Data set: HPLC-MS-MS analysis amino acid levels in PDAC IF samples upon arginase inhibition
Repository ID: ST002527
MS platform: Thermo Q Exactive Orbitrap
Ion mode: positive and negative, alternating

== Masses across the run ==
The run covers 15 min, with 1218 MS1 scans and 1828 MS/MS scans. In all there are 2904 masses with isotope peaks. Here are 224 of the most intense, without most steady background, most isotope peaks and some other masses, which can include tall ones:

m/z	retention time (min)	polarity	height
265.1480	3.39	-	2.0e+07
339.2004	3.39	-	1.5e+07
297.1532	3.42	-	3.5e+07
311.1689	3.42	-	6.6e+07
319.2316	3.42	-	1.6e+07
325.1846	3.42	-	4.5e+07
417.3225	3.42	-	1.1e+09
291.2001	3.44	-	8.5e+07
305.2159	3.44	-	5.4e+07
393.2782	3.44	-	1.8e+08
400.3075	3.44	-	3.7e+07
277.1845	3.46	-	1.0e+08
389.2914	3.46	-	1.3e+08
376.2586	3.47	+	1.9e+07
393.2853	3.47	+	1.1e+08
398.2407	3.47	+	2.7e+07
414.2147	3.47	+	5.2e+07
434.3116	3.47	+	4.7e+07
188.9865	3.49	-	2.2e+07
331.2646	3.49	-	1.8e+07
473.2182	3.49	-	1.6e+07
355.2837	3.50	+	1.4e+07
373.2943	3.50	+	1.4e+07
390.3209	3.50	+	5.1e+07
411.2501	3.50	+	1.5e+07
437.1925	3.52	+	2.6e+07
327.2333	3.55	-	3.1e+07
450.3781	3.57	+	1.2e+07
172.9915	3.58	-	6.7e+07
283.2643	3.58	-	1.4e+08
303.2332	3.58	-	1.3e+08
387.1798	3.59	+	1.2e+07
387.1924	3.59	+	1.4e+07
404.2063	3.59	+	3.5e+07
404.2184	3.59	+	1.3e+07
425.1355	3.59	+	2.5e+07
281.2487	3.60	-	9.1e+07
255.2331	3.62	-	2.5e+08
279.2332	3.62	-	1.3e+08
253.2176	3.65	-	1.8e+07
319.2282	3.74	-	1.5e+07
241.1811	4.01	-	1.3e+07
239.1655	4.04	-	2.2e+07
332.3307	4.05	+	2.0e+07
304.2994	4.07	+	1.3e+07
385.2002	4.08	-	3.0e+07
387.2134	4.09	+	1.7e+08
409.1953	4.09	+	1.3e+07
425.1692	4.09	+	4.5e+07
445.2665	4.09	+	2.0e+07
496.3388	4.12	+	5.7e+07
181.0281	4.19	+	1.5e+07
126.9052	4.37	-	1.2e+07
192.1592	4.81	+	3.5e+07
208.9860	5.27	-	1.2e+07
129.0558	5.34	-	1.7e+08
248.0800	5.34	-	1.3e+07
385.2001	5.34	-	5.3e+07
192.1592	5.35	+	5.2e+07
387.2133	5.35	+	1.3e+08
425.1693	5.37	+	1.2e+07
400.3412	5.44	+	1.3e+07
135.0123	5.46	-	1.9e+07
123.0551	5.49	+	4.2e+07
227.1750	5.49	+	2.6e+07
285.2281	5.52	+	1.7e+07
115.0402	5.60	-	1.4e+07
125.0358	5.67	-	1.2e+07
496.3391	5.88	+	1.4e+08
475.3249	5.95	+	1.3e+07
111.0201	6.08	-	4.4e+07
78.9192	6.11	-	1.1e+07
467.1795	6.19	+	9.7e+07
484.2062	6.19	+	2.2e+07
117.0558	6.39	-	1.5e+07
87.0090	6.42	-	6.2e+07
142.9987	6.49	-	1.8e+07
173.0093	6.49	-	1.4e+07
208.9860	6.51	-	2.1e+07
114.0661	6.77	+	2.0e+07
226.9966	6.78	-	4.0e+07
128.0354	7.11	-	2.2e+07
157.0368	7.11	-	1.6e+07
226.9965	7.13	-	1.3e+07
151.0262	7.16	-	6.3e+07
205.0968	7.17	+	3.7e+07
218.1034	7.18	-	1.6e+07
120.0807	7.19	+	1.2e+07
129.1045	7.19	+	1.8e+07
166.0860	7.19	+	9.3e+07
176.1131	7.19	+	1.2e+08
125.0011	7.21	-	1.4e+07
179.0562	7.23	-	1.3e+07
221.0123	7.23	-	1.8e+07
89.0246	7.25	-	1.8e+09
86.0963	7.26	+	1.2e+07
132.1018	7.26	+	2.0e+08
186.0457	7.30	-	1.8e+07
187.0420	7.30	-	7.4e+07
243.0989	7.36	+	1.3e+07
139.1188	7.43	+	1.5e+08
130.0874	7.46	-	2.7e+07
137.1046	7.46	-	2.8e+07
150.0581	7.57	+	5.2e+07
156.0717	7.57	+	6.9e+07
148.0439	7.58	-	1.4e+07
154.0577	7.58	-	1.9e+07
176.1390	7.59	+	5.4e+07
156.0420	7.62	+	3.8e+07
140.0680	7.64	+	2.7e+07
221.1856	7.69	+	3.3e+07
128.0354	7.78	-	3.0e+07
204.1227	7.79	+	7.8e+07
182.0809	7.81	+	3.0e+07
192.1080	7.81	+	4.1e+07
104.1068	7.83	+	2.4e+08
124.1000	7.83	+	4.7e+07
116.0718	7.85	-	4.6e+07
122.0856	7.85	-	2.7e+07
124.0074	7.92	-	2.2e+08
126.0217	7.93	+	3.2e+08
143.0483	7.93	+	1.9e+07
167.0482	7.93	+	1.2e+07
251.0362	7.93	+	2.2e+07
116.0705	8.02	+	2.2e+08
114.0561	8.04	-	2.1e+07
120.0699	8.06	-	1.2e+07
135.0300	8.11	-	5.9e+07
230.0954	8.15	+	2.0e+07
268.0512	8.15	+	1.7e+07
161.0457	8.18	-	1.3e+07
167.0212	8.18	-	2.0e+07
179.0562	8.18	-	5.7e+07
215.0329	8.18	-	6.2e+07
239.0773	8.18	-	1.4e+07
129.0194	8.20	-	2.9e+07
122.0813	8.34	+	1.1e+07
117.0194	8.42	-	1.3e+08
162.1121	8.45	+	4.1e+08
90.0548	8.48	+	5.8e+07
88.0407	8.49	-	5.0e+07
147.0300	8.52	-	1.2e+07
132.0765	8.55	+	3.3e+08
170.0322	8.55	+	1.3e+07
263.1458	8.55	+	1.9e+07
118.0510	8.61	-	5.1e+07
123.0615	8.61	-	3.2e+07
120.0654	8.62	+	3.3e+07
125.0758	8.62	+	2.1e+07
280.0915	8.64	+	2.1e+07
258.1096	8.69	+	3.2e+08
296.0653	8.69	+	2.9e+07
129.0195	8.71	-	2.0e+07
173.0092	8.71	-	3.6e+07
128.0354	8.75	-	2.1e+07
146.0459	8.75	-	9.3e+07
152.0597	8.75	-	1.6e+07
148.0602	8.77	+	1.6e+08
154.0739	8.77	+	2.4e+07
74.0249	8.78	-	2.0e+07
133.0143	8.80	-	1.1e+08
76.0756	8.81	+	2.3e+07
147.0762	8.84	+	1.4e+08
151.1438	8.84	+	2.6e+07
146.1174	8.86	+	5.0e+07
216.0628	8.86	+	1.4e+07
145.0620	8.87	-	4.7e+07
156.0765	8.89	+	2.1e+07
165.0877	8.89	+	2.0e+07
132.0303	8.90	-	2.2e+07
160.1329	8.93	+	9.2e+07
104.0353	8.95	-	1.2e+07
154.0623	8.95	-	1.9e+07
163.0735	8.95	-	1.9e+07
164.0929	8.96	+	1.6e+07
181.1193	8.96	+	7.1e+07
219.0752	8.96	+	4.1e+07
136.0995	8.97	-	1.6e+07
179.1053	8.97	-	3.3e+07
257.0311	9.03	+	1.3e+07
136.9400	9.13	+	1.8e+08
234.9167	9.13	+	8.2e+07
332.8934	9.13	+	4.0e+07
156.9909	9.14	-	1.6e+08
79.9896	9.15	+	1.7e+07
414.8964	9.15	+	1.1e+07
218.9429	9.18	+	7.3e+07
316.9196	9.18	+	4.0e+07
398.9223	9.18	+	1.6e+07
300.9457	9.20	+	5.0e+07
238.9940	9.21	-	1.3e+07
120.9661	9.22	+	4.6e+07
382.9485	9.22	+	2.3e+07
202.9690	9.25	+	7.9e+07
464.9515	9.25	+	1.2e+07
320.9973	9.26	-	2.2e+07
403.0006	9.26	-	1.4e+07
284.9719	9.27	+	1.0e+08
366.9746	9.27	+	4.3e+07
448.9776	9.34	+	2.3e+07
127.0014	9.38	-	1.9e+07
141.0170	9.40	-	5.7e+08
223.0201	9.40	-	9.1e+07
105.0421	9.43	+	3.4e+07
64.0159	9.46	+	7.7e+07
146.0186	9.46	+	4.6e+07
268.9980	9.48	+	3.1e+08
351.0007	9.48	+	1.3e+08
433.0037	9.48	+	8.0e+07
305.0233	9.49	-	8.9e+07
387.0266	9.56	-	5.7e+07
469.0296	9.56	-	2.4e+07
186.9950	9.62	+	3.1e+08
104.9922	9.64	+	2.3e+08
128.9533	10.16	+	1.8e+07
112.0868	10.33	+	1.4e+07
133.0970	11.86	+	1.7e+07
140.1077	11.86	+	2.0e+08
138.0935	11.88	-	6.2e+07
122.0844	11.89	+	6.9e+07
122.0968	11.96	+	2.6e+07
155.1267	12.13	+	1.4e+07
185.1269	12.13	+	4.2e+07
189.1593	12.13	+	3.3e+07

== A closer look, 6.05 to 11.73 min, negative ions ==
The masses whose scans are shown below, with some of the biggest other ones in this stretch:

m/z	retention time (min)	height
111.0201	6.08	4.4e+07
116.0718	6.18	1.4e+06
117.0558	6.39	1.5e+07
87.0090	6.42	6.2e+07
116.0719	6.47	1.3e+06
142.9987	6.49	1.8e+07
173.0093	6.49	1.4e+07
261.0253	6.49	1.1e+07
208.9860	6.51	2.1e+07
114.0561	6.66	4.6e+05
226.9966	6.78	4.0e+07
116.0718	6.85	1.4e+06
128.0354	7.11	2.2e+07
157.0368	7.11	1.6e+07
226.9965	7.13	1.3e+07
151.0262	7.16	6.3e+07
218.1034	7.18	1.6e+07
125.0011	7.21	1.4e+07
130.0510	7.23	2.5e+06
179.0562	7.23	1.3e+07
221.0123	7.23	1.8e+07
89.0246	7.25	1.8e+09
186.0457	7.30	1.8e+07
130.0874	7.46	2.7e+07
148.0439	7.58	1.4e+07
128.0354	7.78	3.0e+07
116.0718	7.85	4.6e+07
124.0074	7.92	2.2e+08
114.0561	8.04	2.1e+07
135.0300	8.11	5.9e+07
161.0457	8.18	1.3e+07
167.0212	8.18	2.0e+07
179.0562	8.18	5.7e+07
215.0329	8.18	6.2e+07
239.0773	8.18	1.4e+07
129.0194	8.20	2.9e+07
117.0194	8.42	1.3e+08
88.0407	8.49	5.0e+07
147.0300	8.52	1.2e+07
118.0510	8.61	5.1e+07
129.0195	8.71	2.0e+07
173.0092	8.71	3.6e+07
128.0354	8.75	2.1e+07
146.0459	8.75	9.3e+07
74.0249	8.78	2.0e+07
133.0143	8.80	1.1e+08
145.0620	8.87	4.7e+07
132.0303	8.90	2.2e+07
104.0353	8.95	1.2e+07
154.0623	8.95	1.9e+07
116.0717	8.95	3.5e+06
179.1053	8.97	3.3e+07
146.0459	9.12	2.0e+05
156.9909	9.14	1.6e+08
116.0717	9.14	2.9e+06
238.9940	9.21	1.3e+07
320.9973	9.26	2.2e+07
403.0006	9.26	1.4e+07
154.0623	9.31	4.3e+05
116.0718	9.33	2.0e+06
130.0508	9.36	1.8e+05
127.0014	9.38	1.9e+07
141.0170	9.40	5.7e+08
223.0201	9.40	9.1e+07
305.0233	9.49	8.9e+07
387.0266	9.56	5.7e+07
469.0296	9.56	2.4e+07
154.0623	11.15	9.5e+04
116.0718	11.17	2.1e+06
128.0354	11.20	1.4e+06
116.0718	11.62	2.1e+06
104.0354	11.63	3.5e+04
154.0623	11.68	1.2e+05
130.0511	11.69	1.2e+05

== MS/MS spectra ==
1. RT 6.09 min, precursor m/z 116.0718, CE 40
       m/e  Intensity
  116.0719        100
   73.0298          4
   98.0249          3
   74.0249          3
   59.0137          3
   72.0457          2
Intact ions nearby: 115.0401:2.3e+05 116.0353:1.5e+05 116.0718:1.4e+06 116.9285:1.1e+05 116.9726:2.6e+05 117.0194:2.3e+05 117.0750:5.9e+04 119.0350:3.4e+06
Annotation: Ion formula C5H10NO2-; adduct and structure open. (p = 1.00).
Peaks:
- m/z 59.0137 C2H3O2-
- m/z 72.0457 C3H6NO-
- m/z 73.0298 C3H5O2-
- m/z 74.0249 C2H4NO2-
- m/z 116.0719 precursor

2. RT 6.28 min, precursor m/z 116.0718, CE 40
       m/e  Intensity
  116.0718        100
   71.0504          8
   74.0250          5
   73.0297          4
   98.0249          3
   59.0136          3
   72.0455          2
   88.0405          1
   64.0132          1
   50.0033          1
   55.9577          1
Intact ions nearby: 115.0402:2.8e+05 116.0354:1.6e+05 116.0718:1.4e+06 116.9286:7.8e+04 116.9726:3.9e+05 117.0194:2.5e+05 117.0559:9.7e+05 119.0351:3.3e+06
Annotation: Ion formula C5H10NO2-; adduct and structure open. (p = 1.00). Class: Carboxylic acids and derivatives.
Peaks:
- m/z 50.0033 C3N-
- m/z 59.0136 C2H3O2-
- m/z 71.0504 C4H7O-
- m/z 72.0455 C3H6NO-
- m/z 73.0297 C3H5O2-
- m/z 74.0250 C2H4NO2-
- m/z 88.0405 C3H6NO2-
- m/z 116.0718 precursor

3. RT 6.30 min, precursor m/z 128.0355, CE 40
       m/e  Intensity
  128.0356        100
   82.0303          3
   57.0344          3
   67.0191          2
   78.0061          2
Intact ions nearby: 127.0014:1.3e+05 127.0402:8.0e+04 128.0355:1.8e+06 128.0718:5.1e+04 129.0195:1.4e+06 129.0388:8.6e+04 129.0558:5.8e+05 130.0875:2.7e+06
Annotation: Ion formula C5H6NO3-; adduct and structure open. (p = 0.96).
Peaks:
- m/z 57.0344 C3H5O-
- m/z 67.0191 C4H3O-
- m/z 82.0303 C4H4NO-
- m/z 128.0356 precursor

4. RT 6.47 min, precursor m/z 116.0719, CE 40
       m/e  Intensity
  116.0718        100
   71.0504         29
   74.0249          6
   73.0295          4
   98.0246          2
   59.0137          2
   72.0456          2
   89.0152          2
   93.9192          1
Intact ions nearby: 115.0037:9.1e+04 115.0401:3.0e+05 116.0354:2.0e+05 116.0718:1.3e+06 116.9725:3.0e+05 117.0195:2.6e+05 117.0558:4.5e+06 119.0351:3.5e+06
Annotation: Ion formula C5H10NO2-; adduct and structure open. (p = 1.00).
Peaks:
- m/z 59.0137 C2H3O2-
- m/z 71.0504 C4H7O-
- m/z 72.0456 C3H6NO-
- m/z 73.0295 C3H5O2-
- m/z 74.0249 C2H4NO2-
- m/z 116.0718 precursor

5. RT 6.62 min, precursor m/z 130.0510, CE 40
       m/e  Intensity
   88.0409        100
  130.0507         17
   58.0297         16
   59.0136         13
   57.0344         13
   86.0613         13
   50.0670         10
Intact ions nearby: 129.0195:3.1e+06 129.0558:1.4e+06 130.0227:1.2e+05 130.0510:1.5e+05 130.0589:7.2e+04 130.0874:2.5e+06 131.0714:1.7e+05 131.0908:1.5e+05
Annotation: Ion formula C5H8NO3-; adduct and structure open. (p = 1.00).
Peaks:
- m/z 57.0344 C3H5O-
- m/z 58.0297 C2H4NO-
- m/z 59.0136 C2H3O2-
- m/z 86.0613 C4H8NO-
- m/z 88.0409 C3H6NO2-
- m/z 130.0507 precursor

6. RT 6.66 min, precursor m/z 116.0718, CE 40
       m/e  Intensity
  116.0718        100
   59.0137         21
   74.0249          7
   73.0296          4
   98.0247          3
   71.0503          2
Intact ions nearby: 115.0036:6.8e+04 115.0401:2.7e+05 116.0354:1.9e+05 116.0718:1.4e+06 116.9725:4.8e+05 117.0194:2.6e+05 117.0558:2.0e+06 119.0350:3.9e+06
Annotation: Ion formula C5H10NO2-; adduct and structure open. (p = 1.00). Class: Carboxylic acids and derivatives.
Peaks:
- m/z 59.0137 C2H3O2-
- m/z 71.0503 C4H7O-
- m/z 73.0296 C3H5O2-
- m/z 74.0249 C2H4NO2-
- m/z 116.0718 precursor

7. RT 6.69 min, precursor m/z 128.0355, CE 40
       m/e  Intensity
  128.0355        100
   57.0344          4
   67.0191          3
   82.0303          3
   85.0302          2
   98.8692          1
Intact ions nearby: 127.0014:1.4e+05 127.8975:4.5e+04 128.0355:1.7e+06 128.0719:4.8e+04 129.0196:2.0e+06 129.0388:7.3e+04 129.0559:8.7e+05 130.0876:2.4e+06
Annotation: Ion formula C5H6NO3-; adduct and structure open. (p = 1.00).
Peaks:
- m/z 57.0344 C3H5O-
- m/z 67.0191 C4H3O-
- m/z 82.0303 C4H4NO-
- m/z 85.0302 C4H5O2-
- m/z 128.0355 precursor

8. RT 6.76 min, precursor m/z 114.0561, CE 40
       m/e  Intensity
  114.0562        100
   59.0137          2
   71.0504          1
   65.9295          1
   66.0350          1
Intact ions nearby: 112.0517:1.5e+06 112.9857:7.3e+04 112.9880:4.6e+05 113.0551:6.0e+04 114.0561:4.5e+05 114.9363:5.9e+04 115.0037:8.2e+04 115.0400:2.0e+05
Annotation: Ion formula C5H8NO2-; adduct and structure open. (p = 0.93).
Peaks:
- m/z 59.0137 C2H3O2-
- m/z 66.0350 C4H4N-
- m/z 71.0504 C4H7O-
- m/z 114.0562 precursor

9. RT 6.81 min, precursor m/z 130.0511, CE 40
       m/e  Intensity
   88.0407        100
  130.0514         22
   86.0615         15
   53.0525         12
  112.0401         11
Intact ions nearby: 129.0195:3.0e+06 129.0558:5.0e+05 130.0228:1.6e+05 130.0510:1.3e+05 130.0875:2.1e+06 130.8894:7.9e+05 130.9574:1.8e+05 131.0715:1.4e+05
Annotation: Ion formula C5H8NO3-; adduct and structure open. (p = 1.00).
Peaks:
- m/z 86.0615 C4H8NO-
- m/z 88.0407 C3H6NO2-
- m/z 112.0401 C5H6NO2-
- m/z 130.0514 precursor

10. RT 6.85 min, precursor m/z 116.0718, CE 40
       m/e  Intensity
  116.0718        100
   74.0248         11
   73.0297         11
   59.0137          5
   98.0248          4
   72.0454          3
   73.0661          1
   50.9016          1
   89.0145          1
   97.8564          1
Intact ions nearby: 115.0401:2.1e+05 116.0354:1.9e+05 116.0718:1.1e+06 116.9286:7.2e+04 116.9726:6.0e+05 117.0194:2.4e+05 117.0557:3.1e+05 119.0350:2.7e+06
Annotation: Ion formula C5H10NO2-; adduct and structure open. (p = 1.00).
Peaks:
- m/z 59.0137 C2H3O2-
- m/z 72.0454 C3H6NO-
- m/z 73.0297 C3H5O2-
- m/z 73.0661 C4H9O-
- m/z 74.0248 C2H4NO2-
- m/z 116.0718 precursor

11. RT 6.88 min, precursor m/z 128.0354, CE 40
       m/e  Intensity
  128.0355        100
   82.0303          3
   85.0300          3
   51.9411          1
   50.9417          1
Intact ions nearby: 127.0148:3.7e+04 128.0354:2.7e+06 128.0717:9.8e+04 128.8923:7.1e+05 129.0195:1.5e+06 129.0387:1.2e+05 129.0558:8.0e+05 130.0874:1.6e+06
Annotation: Ion formula C5H6NO3-; adduct and structure open. (p = 0.98).
Peaks:
- m/z 82.0303 C4H4NO-
- m/z 85.0300 C4H5O2-
- m/z 128.0355 precursor

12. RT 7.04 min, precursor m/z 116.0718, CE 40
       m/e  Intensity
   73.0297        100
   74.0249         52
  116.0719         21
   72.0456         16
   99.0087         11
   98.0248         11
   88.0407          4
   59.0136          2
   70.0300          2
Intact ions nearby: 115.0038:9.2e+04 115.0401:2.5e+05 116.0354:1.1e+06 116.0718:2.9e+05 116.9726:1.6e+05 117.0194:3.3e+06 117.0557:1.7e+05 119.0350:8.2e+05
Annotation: Ion formula C5H10NO2-; adduct and structure open. (p = 1.00).
Peaks:
- m/z 72.0456 C3H6NO-
- m/z 73.0297 C3H5O2-
- m/z 74.0249 C2H4NO2-
- m/z 88.0407 C3H6NO2-
- m/z 116.0719 precursor

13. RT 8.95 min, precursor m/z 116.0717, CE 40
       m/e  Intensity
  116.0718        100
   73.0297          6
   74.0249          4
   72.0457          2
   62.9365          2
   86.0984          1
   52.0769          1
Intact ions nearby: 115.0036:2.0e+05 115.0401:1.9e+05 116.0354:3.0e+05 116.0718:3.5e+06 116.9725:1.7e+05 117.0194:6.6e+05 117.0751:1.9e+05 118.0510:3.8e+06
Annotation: Ion formula C5H10NO2-; adduct and structure open. (p = 0.97).
Peaks:
- m/z 72.0457 C3H6NO-
- m/z 73.0297 C3H5O2-
- m/z 74.0249 C2H4NO2-
- m/z 116.0718 precursor

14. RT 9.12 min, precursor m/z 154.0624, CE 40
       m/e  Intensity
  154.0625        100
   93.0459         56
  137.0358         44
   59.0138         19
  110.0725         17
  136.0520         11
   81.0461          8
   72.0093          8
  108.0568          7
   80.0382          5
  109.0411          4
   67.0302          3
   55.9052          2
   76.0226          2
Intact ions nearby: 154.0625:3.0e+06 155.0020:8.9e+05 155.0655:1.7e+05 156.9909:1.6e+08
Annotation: Level 2: histidine | C6H9N3O2 | [M-H]- | NC(Cc1cnc[nH]1)C(=O)O No standard was run, so an isomer is possible.
Peaks:
- m/z 67.0302 C3H3N2-
- m/z 72.0093 C2H2NO2-
- m/z 81.0461 C4H5N2- from *Cc1cnc[nH]1
- m/z 93.0459 C5H5N2-
- m/z 108.0568 C5H6N3-
- m/z 109.0411 C5H5N2O-
- m/z 110.0725 C5H8N3-
- m/z 136.0520 C6H6N3O-
- m/z 137.0358 C6H5N2O2-
- m/z 154.0625 precursor

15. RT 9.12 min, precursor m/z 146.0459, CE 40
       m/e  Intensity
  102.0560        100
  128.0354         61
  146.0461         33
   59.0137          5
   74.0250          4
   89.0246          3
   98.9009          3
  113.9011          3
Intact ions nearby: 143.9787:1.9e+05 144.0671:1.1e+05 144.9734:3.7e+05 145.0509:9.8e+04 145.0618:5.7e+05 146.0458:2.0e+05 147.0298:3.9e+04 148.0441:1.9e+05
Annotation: C5H9NO4, seen as [M-H]-; assigned to glutamic acid, NC(CCC(=O)O)C(=O)O. (p = 0.95).
Ranked candidates for C5H9NO4 [M-H]-:
- glutamic acid, NC(CCC(=O)O)C(=O)O 95%
- none of these 5%
Peaks:
- m/z 59.0137 C2H3O2- acetate or sugar cross-ring ion
- m/z 102.0560 C4H8NO2-
- m/z 128.0354 C5H6NO3-
- m/z 146.0461 precursor

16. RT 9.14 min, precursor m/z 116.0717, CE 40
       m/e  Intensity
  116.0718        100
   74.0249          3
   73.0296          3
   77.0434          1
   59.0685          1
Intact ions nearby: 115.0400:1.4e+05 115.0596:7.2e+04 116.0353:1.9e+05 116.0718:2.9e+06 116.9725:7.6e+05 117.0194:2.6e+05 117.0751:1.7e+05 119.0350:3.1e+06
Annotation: Ion formula C5H10NO2-; adduct and structure open. (p = 0.93).
Peaks:
- m/z 73.0296 C3H5O2-
- m/z 74.0249 C2H4NO2-
- m/z 116.0718 precursor

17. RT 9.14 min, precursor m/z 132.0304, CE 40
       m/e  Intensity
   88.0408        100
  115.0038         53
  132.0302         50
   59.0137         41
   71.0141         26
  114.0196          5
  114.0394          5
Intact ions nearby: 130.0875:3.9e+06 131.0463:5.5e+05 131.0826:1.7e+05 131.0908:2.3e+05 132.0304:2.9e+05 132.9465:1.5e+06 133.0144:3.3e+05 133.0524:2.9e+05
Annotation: C4H7NO4, seen as [M-H]-; assigned to Aspartic acid, NC(CC(=O)O)C(=O)O. (p = 0.93).
Ranked candidates for C4H7NO4 [M-H]-:
- Aspartic acid, NC(CC(=O)O)C(=O)O 93%
- none of these 7%
Peaks:
- m/z 59.0137 C2H3O2- acetate or sugar cross-ring ion
- m/z 71.0141 C3H3O2-
- m/z 88.0408 C3H6NO2-
- m/z 114.0196 C4H4NO3-
- m/z 115.0038 C4H3O4-
- m/z 132.0302 precursor

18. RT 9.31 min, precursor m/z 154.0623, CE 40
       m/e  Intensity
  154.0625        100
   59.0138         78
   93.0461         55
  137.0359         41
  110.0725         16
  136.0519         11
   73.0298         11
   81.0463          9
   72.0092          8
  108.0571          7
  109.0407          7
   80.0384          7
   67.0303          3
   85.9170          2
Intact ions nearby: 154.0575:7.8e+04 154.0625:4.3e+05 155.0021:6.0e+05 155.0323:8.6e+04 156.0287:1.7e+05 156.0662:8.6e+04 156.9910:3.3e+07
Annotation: Ion formula C6H8N3O2-; adduct and structure open. (p = 1.00).
Peaks:
- m/z 59.0138 C2H3O2-
- m/z 67.0303 C3H3N2-
- m/z 72.0092 C2H2NO2-
- m/z 73.0298 C3H5O2-
- m/z 81.0463 C4H5N2-
- m/z 93.0461 C5H5N2-
- m/z 108.0571 C5H6N3-
- m/z 109.0407 C5H5N2O-
- m/z 110.0725 C5H8N3-
- m/z 136.0519 C6H6N3O-
- m/z 137.0359 C6H5N2O2-
- m/z 154.0625 precursor

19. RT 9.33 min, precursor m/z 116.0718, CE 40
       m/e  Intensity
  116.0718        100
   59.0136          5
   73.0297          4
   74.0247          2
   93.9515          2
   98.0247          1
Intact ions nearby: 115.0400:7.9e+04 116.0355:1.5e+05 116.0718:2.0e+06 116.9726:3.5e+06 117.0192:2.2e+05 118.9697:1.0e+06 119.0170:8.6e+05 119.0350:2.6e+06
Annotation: Ion formula C5H10NO2-; adduct and structure open. (p = 1.00).
Peaks:
- m/z 59.0136 C2H3O2-
- m/z 73.0297 C3H5O2-
- m/z 74.0247 C2H4NO2-
- m/z 116.0718 precursor

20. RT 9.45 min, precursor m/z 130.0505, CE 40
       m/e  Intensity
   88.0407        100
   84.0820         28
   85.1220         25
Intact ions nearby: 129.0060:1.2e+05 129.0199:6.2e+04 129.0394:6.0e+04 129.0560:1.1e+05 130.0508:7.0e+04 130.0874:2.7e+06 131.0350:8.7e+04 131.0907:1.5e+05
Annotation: Ion formula C5H8NO3-; adduct and structure open. (p = 0.92).
Peaks:
- m/z 88.0407 C3H6NO2-

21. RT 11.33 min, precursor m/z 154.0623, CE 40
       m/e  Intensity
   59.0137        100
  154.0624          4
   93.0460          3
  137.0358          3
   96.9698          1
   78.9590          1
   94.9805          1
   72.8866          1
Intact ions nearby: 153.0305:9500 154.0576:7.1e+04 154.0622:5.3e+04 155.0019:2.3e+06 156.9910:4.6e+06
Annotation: Ion formula C6H8N3O2-; adduct and structure open. (p = 0.99). Class: Carboxylic acids and derivatives.
Peaks:
- m/z 59.0137 C2H3O2-
- m/z 154.0624 precursor

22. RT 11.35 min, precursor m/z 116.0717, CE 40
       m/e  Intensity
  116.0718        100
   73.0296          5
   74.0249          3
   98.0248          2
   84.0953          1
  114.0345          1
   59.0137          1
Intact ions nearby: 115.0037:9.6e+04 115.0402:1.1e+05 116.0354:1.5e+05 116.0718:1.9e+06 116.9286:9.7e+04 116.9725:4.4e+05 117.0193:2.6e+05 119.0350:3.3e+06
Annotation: Ion formula C5H10NO2-; adduct and structure open. (p = 1.00). Class: Carboxylic acids and derivatives.
Peaks:
- m/z 59.0137 C2H3O2-
- m/z 73.0296 C3H5O2-
- m/z 74.0249 C2H4NO2-
- m/z 116.0718 precursor

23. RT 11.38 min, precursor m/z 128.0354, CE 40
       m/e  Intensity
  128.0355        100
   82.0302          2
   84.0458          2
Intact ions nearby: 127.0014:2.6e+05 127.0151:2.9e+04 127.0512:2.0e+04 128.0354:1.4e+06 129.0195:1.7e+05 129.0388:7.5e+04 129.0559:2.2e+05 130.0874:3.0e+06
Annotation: Ion formula C5H6NO3-; adduct and structure open. (p = 1.00).
Peaks:
- m/z 82.0302 C4H4NO-
- m/z 84.0458 C4H6NO-
- m/z 128.0355 precursor

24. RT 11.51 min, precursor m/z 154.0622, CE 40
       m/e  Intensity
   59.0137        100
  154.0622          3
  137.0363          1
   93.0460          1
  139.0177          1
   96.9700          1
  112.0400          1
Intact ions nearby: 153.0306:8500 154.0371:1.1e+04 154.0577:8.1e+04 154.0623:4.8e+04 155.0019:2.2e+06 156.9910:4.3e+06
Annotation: Ion formula C6H8N3O2-; adduct and structure open. (p = 0.99).
Peaks:
- m/z 59.0137 C2H3O2-
- m/z 154.0622 precursor

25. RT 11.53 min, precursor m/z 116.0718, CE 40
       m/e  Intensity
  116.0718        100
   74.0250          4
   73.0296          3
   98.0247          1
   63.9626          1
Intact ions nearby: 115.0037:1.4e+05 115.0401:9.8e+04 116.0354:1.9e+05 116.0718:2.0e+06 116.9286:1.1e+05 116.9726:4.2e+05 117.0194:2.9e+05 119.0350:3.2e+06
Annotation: Ion formula C5H10NO2-; adduct and structure open. (p = 0.99).
Peaks:
- m/z 73.0296 C3H5O2-
- m/z 74.0250 C2H4NO2-
- m/z 116.0718 precursor

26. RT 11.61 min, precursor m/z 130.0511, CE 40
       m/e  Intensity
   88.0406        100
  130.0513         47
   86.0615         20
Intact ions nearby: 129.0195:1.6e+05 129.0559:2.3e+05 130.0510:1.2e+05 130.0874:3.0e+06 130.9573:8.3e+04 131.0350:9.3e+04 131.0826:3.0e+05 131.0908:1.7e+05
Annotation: Ion formula C5H8NO3-; adduct and structure open. (p = 1.00).
Peaks:
- m/z 86.0615 C4H8NO-
- m/z 88.0406 C3H6NO2-
- m/z 130.0513 precursor

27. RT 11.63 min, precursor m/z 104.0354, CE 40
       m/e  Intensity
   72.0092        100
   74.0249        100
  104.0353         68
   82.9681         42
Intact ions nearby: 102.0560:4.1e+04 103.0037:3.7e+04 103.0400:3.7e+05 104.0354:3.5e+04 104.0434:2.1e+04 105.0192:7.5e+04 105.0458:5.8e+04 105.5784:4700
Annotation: Likely formula C3H7NO3 ([M-H]-, ion C3H6NO3-). (p = 0.97).
Ranked candidates for C3H7NO3 [M-H]-:
- SERINE, NC(CO)C(=O)O 11%
- 2,3-dihydroxypropanamide, NC(=O)C(O)CO 4%
- none of these 85%
Peaks:
- m/z 72.0092 C2H2NO2-
- m/z 74.0249 C2H4NO2-
- m/z 104.0353 precursor

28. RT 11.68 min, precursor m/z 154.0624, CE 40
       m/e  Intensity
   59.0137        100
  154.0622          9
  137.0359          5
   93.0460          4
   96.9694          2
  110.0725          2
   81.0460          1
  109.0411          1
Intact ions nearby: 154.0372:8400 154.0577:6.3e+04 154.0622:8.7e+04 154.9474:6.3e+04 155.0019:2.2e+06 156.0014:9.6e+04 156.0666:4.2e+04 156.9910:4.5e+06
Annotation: Ion formula C6H8N3O2-; adduct and structure open. (p = 0.99).
Peaks:
- m/z 59.0137 C2H3O2-
- m/z 137.0359 C6H5N2O2-
- m/z 154.0622 precursor

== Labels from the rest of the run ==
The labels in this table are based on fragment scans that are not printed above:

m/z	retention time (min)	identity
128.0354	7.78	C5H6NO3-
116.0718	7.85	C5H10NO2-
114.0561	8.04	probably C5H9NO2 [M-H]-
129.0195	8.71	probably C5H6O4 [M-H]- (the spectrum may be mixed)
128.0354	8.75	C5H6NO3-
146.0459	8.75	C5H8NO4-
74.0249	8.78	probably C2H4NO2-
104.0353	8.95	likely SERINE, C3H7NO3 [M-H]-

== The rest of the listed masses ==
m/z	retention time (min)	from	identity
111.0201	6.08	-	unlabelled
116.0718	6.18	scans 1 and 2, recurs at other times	C5H10NO2- (perhaps background, or a peak's tail)
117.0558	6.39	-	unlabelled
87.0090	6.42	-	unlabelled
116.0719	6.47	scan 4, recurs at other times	C5H10NO2- (perhaps background, or a peak's tail)
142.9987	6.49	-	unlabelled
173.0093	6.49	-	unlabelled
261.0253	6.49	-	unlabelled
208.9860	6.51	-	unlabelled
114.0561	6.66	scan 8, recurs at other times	C5H8NO2- (perhaps background, or a peak's tail)
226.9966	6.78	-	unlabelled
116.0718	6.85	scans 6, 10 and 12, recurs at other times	C5H10NO2- (perhaps background, or a peak's tail)
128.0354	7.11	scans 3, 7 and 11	C5H6NO3-
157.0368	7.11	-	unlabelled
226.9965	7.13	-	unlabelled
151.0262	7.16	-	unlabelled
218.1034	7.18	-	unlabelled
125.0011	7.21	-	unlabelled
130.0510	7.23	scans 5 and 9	C5H8NO3-
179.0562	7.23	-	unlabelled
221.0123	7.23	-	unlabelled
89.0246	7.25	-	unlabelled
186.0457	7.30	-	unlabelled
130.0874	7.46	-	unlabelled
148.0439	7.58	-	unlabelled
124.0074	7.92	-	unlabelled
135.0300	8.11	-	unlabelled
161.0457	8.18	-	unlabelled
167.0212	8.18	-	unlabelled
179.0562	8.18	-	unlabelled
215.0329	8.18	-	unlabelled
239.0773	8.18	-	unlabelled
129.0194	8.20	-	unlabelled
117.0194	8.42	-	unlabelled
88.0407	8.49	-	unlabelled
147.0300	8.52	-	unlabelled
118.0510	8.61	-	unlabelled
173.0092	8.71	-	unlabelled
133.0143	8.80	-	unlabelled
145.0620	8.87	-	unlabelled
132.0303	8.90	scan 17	Aspartic acid, C4H7NO4 [M-H]-
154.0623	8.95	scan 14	putatively histidine, C6H9N3O2 [M-H]-
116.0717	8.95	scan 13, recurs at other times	C5H10NO2- (perhaps background, or a peak's tail)
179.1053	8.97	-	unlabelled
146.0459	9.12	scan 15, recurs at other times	glutamic acid, C5H9NO4 [M-H]- (perhaps background, or a peak's tail)
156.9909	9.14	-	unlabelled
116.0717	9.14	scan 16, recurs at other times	C5H10NO2- (perhaps background, or a peak's tail)
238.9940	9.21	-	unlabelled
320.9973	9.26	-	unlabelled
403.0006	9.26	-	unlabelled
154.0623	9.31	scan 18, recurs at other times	C6H8N3O2- (perhaps background, or a peak's tail)
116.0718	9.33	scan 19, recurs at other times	C5H10NO2- (perhaps background, or a peak's tail)
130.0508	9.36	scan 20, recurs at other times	C5H8NO3- (perhaps background, or a peak's tail)
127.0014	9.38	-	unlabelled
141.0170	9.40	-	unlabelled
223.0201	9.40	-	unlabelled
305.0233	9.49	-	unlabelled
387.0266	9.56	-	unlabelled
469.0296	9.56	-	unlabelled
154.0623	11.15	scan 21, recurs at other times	C6H8N3O2- (perhaps background, or a peak's tail)
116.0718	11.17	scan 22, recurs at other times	C5H10NO2- (perhaps background, or a peak's tail)
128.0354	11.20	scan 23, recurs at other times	C5H6NO3- (perhaps background, or a peak's tail)
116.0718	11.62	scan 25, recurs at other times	C5H10NO2- (perhaps background, or a peak's tail)
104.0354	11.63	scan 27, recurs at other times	probably C3H7NO3 [M-H]- (perhaps background, or a peak's tail)
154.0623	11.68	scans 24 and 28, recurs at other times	C6H8N3O2- (perhaps background, or a peak's tail)
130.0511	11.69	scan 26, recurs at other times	C5H8NO3- (perhaps background, or a peak's tail)